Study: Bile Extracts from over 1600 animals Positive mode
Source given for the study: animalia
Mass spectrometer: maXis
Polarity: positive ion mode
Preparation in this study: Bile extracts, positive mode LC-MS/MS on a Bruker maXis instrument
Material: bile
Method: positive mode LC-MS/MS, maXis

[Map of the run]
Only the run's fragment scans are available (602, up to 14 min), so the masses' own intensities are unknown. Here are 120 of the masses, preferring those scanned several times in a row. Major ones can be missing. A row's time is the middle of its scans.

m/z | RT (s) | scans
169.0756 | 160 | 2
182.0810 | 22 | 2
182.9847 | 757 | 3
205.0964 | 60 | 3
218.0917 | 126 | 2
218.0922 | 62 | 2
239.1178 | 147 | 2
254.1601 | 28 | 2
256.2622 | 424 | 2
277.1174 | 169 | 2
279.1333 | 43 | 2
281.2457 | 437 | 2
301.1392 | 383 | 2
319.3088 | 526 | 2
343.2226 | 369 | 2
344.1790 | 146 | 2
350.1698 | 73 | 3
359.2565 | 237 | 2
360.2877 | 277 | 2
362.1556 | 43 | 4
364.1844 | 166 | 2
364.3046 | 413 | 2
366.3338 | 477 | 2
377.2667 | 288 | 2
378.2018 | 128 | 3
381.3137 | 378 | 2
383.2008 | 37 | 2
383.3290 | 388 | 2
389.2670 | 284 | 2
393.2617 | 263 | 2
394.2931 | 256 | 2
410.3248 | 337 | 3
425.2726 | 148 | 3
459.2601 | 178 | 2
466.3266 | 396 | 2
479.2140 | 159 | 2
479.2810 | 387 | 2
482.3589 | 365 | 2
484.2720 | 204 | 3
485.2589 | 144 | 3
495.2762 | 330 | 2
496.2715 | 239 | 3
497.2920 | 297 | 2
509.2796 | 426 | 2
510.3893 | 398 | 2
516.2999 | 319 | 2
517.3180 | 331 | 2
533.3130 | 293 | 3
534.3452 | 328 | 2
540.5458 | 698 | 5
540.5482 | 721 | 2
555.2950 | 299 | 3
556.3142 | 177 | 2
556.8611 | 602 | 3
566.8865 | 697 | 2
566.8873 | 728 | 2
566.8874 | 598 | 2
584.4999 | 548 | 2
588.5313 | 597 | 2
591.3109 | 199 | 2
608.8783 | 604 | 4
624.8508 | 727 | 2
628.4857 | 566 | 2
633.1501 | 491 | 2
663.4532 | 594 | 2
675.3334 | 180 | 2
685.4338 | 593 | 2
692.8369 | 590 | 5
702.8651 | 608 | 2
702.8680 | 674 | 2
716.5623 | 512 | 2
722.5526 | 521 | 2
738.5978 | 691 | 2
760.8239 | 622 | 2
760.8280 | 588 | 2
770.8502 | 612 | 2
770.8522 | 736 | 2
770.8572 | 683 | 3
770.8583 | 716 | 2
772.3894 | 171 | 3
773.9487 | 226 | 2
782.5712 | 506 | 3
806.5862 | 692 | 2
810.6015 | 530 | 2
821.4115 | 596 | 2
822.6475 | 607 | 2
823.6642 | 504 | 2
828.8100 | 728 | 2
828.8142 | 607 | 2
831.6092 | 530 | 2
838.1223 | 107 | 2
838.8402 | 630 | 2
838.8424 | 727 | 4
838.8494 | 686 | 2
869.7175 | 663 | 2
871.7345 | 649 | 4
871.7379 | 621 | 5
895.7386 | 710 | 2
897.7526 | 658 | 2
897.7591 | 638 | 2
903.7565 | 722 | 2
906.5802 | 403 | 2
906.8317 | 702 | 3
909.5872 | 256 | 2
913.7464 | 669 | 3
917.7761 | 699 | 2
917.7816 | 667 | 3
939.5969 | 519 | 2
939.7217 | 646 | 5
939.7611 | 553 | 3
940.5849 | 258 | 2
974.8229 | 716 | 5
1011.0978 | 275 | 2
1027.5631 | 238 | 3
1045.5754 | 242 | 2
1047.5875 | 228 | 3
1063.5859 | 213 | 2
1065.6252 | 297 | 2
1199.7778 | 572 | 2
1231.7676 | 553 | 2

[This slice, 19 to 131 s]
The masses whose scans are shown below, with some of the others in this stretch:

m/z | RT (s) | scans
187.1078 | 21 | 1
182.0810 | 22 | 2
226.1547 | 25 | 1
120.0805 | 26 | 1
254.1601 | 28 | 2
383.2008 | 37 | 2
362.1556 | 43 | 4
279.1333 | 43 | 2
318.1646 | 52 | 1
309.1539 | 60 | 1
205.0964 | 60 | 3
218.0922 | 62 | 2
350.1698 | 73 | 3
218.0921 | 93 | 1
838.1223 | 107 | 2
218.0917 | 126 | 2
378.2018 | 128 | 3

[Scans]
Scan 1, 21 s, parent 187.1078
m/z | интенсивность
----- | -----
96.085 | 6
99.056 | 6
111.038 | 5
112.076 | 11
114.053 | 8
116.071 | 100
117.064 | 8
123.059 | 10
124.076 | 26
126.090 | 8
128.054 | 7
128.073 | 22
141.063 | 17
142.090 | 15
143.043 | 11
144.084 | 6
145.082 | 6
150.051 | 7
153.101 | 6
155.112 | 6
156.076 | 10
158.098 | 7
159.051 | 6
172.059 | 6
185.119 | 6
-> Tentative composition C8H15N2O3+.
Possible structures for C8H14N2O3 [M+H]+ (probability): Alanyl-proline, CC(N)C(=O)N1CCCC1C(=O)O (23%) | not listed (77%)
Assigned peaks: 126.090 = C7H12NO+ loss of CH3NO2 | 124.076 = C7H10NO+ loss of CH5NO2 | 116.071 = C5H10NO2+ loss of C3H5NO | 114.053 = C5H8NO2+ loss of C3H7NO | 112.076 = C6H10NO+ loss of C2H5NO2 | 99.056 = C4H7N2O+ loss of C4H8O2

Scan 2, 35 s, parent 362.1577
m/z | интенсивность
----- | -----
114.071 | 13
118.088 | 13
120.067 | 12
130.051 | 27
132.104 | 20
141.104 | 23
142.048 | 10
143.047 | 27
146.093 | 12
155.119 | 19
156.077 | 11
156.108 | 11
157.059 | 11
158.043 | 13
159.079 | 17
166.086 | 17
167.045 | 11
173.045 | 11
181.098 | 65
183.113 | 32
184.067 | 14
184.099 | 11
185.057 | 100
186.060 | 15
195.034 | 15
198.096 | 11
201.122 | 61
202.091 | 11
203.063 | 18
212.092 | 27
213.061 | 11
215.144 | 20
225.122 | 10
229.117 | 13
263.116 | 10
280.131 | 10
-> Neutral losses: C8H13NO5 to 159.079. Low-mass fragments fit 118.088 C5H12NO2+. No formula scored well. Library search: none.

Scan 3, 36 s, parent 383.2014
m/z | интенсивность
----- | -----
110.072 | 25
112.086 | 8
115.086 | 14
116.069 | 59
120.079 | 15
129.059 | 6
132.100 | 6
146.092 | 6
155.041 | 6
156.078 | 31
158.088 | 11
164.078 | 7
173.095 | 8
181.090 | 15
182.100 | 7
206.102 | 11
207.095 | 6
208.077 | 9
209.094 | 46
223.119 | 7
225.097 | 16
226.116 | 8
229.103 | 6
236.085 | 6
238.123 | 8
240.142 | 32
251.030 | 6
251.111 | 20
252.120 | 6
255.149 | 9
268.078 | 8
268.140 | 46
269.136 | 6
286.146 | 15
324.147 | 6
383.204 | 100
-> Low-mass fragments fit 116.069 C5H10NO2+, 115.086 C5H11N2O+. No formula scored well. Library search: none.

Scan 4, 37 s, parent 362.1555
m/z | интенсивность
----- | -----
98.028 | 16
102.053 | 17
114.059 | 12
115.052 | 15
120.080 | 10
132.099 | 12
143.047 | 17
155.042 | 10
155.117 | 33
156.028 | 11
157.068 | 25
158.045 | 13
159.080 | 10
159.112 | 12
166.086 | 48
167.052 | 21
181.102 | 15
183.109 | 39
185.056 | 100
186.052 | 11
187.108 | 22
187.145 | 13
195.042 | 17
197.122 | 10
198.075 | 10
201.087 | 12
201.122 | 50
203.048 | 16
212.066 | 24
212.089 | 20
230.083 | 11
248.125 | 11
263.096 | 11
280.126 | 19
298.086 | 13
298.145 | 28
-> Low-mass fragments fit 102.053 C4H8NO2+. No formula scored well. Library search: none.

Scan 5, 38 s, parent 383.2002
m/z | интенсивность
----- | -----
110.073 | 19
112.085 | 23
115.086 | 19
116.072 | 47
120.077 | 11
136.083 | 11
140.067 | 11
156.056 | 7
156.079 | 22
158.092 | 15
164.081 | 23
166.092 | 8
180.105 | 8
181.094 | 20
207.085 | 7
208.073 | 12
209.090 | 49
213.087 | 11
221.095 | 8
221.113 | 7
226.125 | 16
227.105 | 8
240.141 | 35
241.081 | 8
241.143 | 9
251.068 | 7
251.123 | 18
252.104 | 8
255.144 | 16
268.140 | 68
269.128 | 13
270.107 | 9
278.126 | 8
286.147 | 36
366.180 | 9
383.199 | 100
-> Low-mass fragments fit 116.072 C5H10NO2+, 115.086 C5H11N2O+. No formula scored well. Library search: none.

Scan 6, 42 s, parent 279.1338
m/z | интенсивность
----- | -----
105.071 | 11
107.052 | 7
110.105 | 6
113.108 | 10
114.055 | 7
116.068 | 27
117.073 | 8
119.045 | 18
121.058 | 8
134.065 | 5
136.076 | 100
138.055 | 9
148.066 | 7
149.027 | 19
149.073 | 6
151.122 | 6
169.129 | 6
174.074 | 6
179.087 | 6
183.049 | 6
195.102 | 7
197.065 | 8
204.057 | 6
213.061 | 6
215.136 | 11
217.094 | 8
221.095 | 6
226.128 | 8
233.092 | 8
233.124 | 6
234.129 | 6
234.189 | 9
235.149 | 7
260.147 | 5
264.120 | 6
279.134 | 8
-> Tentative composition C14H19N2O4+. Class: Carboxylic acids and derivatives.
Assigned peaks: 279.134 = C14H19N2O4+ (precursor) | 233.092 = C12H13N2O3+ loss of C2H6O | 217.094 = C12H13N2O2+ loss of C2H6O2 | 195.102 = C11H15O3+ loss of C3H4N2O | 174.074 = C7H12NO4+ | 151.122 = C9H15N2+ | 138.055 = C7H8NO2+ | 136.076 = C8H10NO+ | 119.045 = C3H7N2O3+ | 114.055 = C5H8NO2+ | 113.108 = C6H13N2+ | 105.071 = C8H9+

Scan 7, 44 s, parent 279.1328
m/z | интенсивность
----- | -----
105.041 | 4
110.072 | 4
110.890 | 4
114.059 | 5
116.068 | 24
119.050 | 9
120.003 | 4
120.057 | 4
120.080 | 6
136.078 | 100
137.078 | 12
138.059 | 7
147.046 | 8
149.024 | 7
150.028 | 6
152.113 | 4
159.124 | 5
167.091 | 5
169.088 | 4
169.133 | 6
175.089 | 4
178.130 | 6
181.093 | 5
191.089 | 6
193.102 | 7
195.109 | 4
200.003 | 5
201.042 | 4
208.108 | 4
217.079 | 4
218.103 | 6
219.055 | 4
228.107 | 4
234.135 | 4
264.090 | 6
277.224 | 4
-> Likely formula C14H18N2O4 ([M+H]+, ion C14H19N2O4+). Much of the strong signal is not assigned to this ion.

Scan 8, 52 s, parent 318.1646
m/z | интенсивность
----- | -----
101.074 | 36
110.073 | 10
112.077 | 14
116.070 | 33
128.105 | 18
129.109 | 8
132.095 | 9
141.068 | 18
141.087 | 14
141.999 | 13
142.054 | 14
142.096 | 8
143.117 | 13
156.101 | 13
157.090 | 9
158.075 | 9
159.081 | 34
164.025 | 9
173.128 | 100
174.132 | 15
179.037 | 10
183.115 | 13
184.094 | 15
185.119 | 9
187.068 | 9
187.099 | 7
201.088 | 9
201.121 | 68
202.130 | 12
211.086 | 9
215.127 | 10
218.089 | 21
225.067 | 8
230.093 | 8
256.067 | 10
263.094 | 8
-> Likely formula C13H23N3O6 ([M+H]+, ion C13H24N3O6+). This scan alone may not settle the call.
Possible structures for C13H23N3O6 [M+H]+ (probability): Asp-Ala-Ile, CCC(C)C(NC(=O)C(C)NC(=O)C(N)CC(=O)O)C(=O)O (11%) | Asp-Ala-Leu, CC(C)CC(NC(=O)C(C)NC(=O)C(N)CC(=O)O)C(=O)O (10%) | Gly-Glu-Leu, CC(C)CC(NC(=O)C(CCC(=O)O)NC(=O)CN)C(=O)O (9%) | Gly-Glu-Ile, CCC(C)C(NC(=O)C(CCC(=O)O)NC(=O)CN)C(=O)O (6%) | Ala-Asp-Leu, CC(C)CC(NC(=O)C(CC(=O)O)NC(=O)C(C)N)C(=O)O (3%) | not listed (61%)
Assigned peaks: 230.093 = C12H12N3O2+ | 215.127 = C11H19O4+ | 201.121 = C9H17N2O3+ | 201.088 = C8H13N2O4+ | 185.119 = C10H17O3+ | 173.128 = C8H17N2O2+ | 159.081 = C11H11O+ | 156.101 = C8H14NO2+ | 143.117 = C7H15N2O+ | 142.096 = C6H12N3O+ | 141.068 = C11H9+ | 128.105 = C7H14NO+ | 116.070 = C5H10NO2+ | 112.077 = C6H10NO+

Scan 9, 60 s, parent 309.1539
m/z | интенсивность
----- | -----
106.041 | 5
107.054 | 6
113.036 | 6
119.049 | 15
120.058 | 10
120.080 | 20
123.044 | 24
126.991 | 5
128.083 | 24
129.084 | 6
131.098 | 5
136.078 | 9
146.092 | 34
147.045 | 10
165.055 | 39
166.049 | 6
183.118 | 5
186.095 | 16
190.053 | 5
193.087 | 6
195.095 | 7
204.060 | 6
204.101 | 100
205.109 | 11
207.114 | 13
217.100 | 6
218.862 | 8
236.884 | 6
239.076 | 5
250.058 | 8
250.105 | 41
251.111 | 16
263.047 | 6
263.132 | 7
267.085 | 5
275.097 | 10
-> Tentative formulas, best first: C14H21N4O4+, score 0.11. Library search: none.

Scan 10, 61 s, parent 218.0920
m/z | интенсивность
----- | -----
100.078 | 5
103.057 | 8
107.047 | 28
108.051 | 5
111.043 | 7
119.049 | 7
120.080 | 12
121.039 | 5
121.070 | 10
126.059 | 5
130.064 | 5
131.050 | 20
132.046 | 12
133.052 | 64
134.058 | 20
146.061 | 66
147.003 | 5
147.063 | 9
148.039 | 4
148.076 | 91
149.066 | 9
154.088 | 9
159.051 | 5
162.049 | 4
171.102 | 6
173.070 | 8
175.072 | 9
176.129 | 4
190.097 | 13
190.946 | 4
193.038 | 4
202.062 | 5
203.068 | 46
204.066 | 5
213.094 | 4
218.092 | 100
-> Tentative composition C11H12N3O2+. This scan alone may not settle the call.
Assigned peaks: 218.092 = C11H12N3O2+ (precursor) | 202.062 = C10H8N3O2+ loss of CH4 | 190.097 = C10H12N3O+ loss of CO | 173.070 = C10H9N2O+ loss of CH3NO | 148.076 = C9H10NO+ loss of C2H2N2O | 148.039 = C8H6NO2+ loss of C3H6N2 | 146.061 = C9H8NO+ loss of C2H4N2O | 132.046 = C8H6NO+ loss of C3H6N2O | 131.050 = C9H7O+ loss of C2H5N3O | 130.064 = C9H8N+ loss of C2H4N2O2 | 121.039 = C6H5N2O+ loss of C5H7NO | 120.080 = C8H10N+ loss of C3H2N2O2 | 119.049 = C8H7O+ loss of C3H5N3O

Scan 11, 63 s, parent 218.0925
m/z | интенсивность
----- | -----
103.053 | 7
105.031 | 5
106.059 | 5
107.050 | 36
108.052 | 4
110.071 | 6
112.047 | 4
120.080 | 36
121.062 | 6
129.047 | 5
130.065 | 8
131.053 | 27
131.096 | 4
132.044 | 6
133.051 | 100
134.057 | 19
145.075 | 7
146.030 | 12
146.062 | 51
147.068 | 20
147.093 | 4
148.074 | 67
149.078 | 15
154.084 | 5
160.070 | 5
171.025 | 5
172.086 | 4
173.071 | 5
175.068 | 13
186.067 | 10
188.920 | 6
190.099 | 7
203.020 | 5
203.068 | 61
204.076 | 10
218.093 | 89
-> Tentatively CN1C(=N)NC(=O)C1=Cc1ccc(O)cc1 (C11H11N3O2, [M+H]+).
Possible structures for C11H11N3O2 [M+H]+ (probability): CN1C(=N)NC(=O)C1=Cc1ccc(O)cc1 (69%) | not listed (31%)
Assigned peaks: 218.093 = C11H12N3O2+ (precursor) | 204.076 = C10H10N3O2+ loss of CH2 | 190.099 = C10H12N3O+ loss of CO | 186.067 = C10H8N3O+ loss of CH4O | 173.071 = C10H9N2O+ loss of CH3NO | 172.086 = C10H10N3+ loss of CH2O2 | 148.074 = C9H10NO+ loss of C2H2N2O | 147.093 = C9H11N2+ loss of C2HNO2 | 145.075 = C9H9N2+ loss of C2H3NO2 | 132.044 = C8H6NO+ loss of C3H6N2O | 130.065 = C9H8N+ loss of C2H4N2O2 | 120.080 = C8H10N+ loss of C3H2N2O2 | 110.071 = C5H8N3+ | 107.050 = C7H7O+ | 103.053 = C8H7+

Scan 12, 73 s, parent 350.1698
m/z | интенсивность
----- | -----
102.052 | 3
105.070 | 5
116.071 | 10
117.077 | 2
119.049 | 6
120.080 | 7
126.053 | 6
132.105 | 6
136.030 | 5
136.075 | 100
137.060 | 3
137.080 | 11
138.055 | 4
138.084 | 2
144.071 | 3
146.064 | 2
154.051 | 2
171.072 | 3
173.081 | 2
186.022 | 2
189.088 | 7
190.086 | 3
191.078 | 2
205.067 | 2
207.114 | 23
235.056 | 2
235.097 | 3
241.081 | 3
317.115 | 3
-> Tentatively Ala-Tyr-Pro, CC(N)C(=O)NC(Cc1ccc(O)cc1)C(=O)N1CCCC1C(=O)O or a related isomer (C17H23N3O5, [M+H]+). Class: Carboxylic acids and derivatives.
Possible structures for C17H23N3O5 [M+H]+ (probability): Ala-Tyr-Pro, CC(N)C(=O)NC(Cc1ccc(O)cc1)C(=O)N1CCCC1C(=O)O (26%) | Tyr-Ala-Pro, CC(NC(=O)C(N)Cc1ccc(O)cc1)C(=O)N1CCCC1C(=O)O (14%) | not listed (60%)
Assigned peaks: 189.088 = C7H13N2O4+ | 138.055 = C7H8NO2+ | 136.075 = C8H10NO+ | 126.053 = C6H8NO2+ | 120.080 = C8H10N+ | 119.049 = C8H7O+ | 116.071 = C5H10NO2+ | 105.070 = C8H9+

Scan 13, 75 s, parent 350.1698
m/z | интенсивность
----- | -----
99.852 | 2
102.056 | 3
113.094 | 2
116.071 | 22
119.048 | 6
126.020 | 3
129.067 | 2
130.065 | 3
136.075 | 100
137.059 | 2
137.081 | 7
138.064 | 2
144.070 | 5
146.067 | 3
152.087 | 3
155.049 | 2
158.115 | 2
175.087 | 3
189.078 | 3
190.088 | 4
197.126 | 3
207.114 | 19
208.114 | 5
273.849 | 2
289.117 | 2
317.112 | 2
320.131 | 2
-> Tentatively Ala-Tyr-Pro, CC(N)C(=O)NC(Cc1ccc(O)cc1)C(=O)N1CCCC1C(=O)O or a related isomer (C17H23N3O5, [M+H]+). Class: Carboxylic acids and derivatives.
Possible structures for C17H23N3O5 [M+H]+ (probability): Ala-Tyr-Pro, CC(N)C(=O)NC(Cc1ccc(O)cc1)C(=O)N1CCCC1C(=O)O (27%) | Tyr-Ala-Pro, CC(NC(=O)C(N)Cc1ccc(O)cc1)C(=O)N1CCCC1C(=O)O (14%) | not listed (59%)
Assigned peaks: 136.075 = C8H10NO+ | 119.048 = C8H7O+ | 116.071 = C5H10NO2+

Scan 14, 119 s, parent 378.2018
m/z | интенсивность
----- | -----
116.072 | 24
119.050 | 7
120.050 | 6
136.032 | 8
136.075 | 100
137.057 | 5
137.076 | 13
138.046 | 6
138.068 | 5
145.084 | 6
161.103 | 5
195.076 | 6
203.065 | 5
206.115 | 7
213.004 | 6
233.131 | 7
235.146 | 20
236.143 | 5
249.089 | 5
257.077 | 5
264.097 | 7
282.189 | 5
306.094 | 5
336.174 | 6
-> [M+H]+ of C19H27N3O5; probably Tyr-Val-Pro, CC(C)C(NC(=O)C(N)Cc1ccc(O)cc1)C(=O)N1CCCC1C(=O)O or a near isomer. Class: Carboxylic acids and derivatives.
Assigned peaks: 264.097 = C12H14N3O4+ | 236.143 = C17H18N+ | 233.131 = C18H17+ | 203.065 = C7H11N2O5+ | 195.076 = C9H11N2O3+ | 137.057 = C3H9N2O4+ | 136.075 = C8H10NO+ | 119.050 = C8H7O+

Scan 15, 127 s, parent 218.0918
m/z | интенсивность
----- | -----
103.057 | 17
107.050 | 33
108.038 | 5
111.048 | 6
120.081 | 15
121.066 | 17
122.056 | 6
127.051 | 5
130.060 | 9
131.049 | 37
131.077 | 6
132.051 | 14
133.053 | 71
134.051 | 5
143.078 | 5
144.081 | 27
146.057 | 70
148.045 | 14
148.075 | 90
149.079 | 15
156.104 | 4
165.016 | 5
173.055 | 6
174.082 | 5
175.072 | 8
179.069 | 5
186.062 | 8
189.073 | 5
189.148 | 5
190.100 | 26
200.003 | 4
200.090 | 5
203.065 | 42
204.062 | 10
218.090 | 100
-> Tentatively CN1C(=N)NC(=O)C1=Cc1ccc(O)cc1 (C11H11N3O2, [M+H]+). Class: Carboxylic acids and derivatives.
Possible structures for C11H11N3O2 [M+H]+ (probability): CN1C(=N)NC(=O)C1=Cc1ccc(O)cc1 (59%) | not listed (41%)
Assigned peaks: 218.090 = C11H12N3O2+ (precursor) | 148.075 = C9H10NO+ loss of C2H2N2O | 144.081 = C10H10N+ loss of CH2N2O2 | 131.049 = C9H7O+ loss of C2H5N3O | 130.060 = C4H8N3O2+ loss of C7H4 | 127.051 = C5H7N2O2+ loss of C6H5N | 121.066 = C8H9O+ loss of C3H3N3O | 120.081 = C8H10N+ loss of C3H2N2O2 | 107.050 = C7H7O+

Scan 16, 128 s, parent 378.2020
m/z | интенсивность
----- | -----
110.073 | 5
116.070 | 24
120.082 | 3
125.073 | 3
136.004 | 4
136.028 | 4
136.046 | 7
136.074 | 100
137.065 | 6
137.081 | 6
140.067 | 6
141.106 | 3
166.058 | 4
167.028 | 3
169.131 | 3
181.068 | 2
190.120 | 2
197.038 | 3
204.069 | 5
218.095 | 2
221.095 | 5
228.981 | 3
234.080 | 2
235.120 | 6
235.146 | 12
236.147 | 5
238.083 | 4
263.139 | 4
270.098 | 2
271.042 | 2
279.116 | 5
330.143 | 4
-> [M+H]+ of C19H27N3O5; probably Tyr-Val-Pro, CC(C)C(NC(=O)C(N)Cc1ccc(O)cc1)C(=O)N1CCCC1C(=O)O or a near isomer. Class: Carboxylic acids and derivatives.
Assigned peaks: 263.139 = C14H19N2O3+ | 221.095 = C16H13O+ | 137.081 = C5H13O4+ | 136.074 = C8H10NO+ | 116.070 = C5H10NO2+

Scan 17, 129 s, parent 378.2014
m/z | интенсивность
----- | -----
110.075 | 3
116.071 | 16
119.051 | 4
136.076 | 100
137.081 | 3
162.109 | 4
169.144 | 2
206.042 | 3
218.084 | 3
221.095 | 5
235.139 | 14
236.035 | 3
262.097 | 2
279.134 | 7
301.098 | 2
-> [M+H]+ of C19H27N3O5; probably Tyr-Val-Pro, CC(C)C(NC(=O)C(N)Cc1ccc(O)cc1)C(=O)N1CCCC1C(=O)O or a near isomer. Class: Carboxylic acids and derivatives.
Assigned peaks: 279.134 = C14H19N2O4+ loss of C5H9NO | 221.095 = C16H13O+ | 136.076 = C8H10NO+ | 116.071 = C5H10NO2+

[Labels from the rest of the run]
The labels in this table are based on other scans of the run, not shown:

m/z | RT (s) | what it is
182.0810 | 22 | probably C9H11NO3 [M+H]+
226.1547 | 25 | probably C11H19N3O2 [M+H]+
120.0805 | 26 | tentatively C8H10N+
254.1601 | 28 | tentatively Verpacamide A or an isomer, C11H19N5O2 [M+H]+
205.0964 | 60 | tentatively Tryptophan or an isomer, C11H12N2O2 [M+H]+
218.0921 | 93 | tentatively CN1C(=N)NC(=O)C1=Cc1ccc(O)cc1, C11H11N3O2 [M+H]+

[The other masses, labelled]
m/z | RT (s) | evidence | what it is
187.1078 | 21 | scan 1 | tentatively C8H15N2O3+
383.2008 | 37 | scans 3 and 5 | not assigned
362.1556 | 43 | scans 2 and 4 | not assigned
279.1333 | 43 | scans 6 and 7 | probably C14H18N2O4 [M+H]+ (the spectrum may be mixed)
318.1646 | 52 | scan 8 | probably C13H23N3O6 [M+H]+
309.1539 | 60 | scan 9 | not assigned
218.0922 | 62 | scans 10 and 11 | tentatively CN1C(=N)NC(=O)C1=Cc1ccc(O)cc1, C11H11N3O2 [M+H]+
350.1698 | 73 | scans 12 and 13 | tentatively Ala-Tyr-Pro or an isomer, C17H23N3O5 [M+H]+
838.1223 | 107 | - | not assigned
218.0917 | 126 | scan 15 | tentatively CN1C(=N)NC(=O)C1=Cc1ccc(O)cc1, C11H11N3O2 [M+H]+
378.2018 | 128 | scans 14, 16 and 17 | likely Tyr-Val-Pro or an isomer, C19H27N3O5 [M+H]+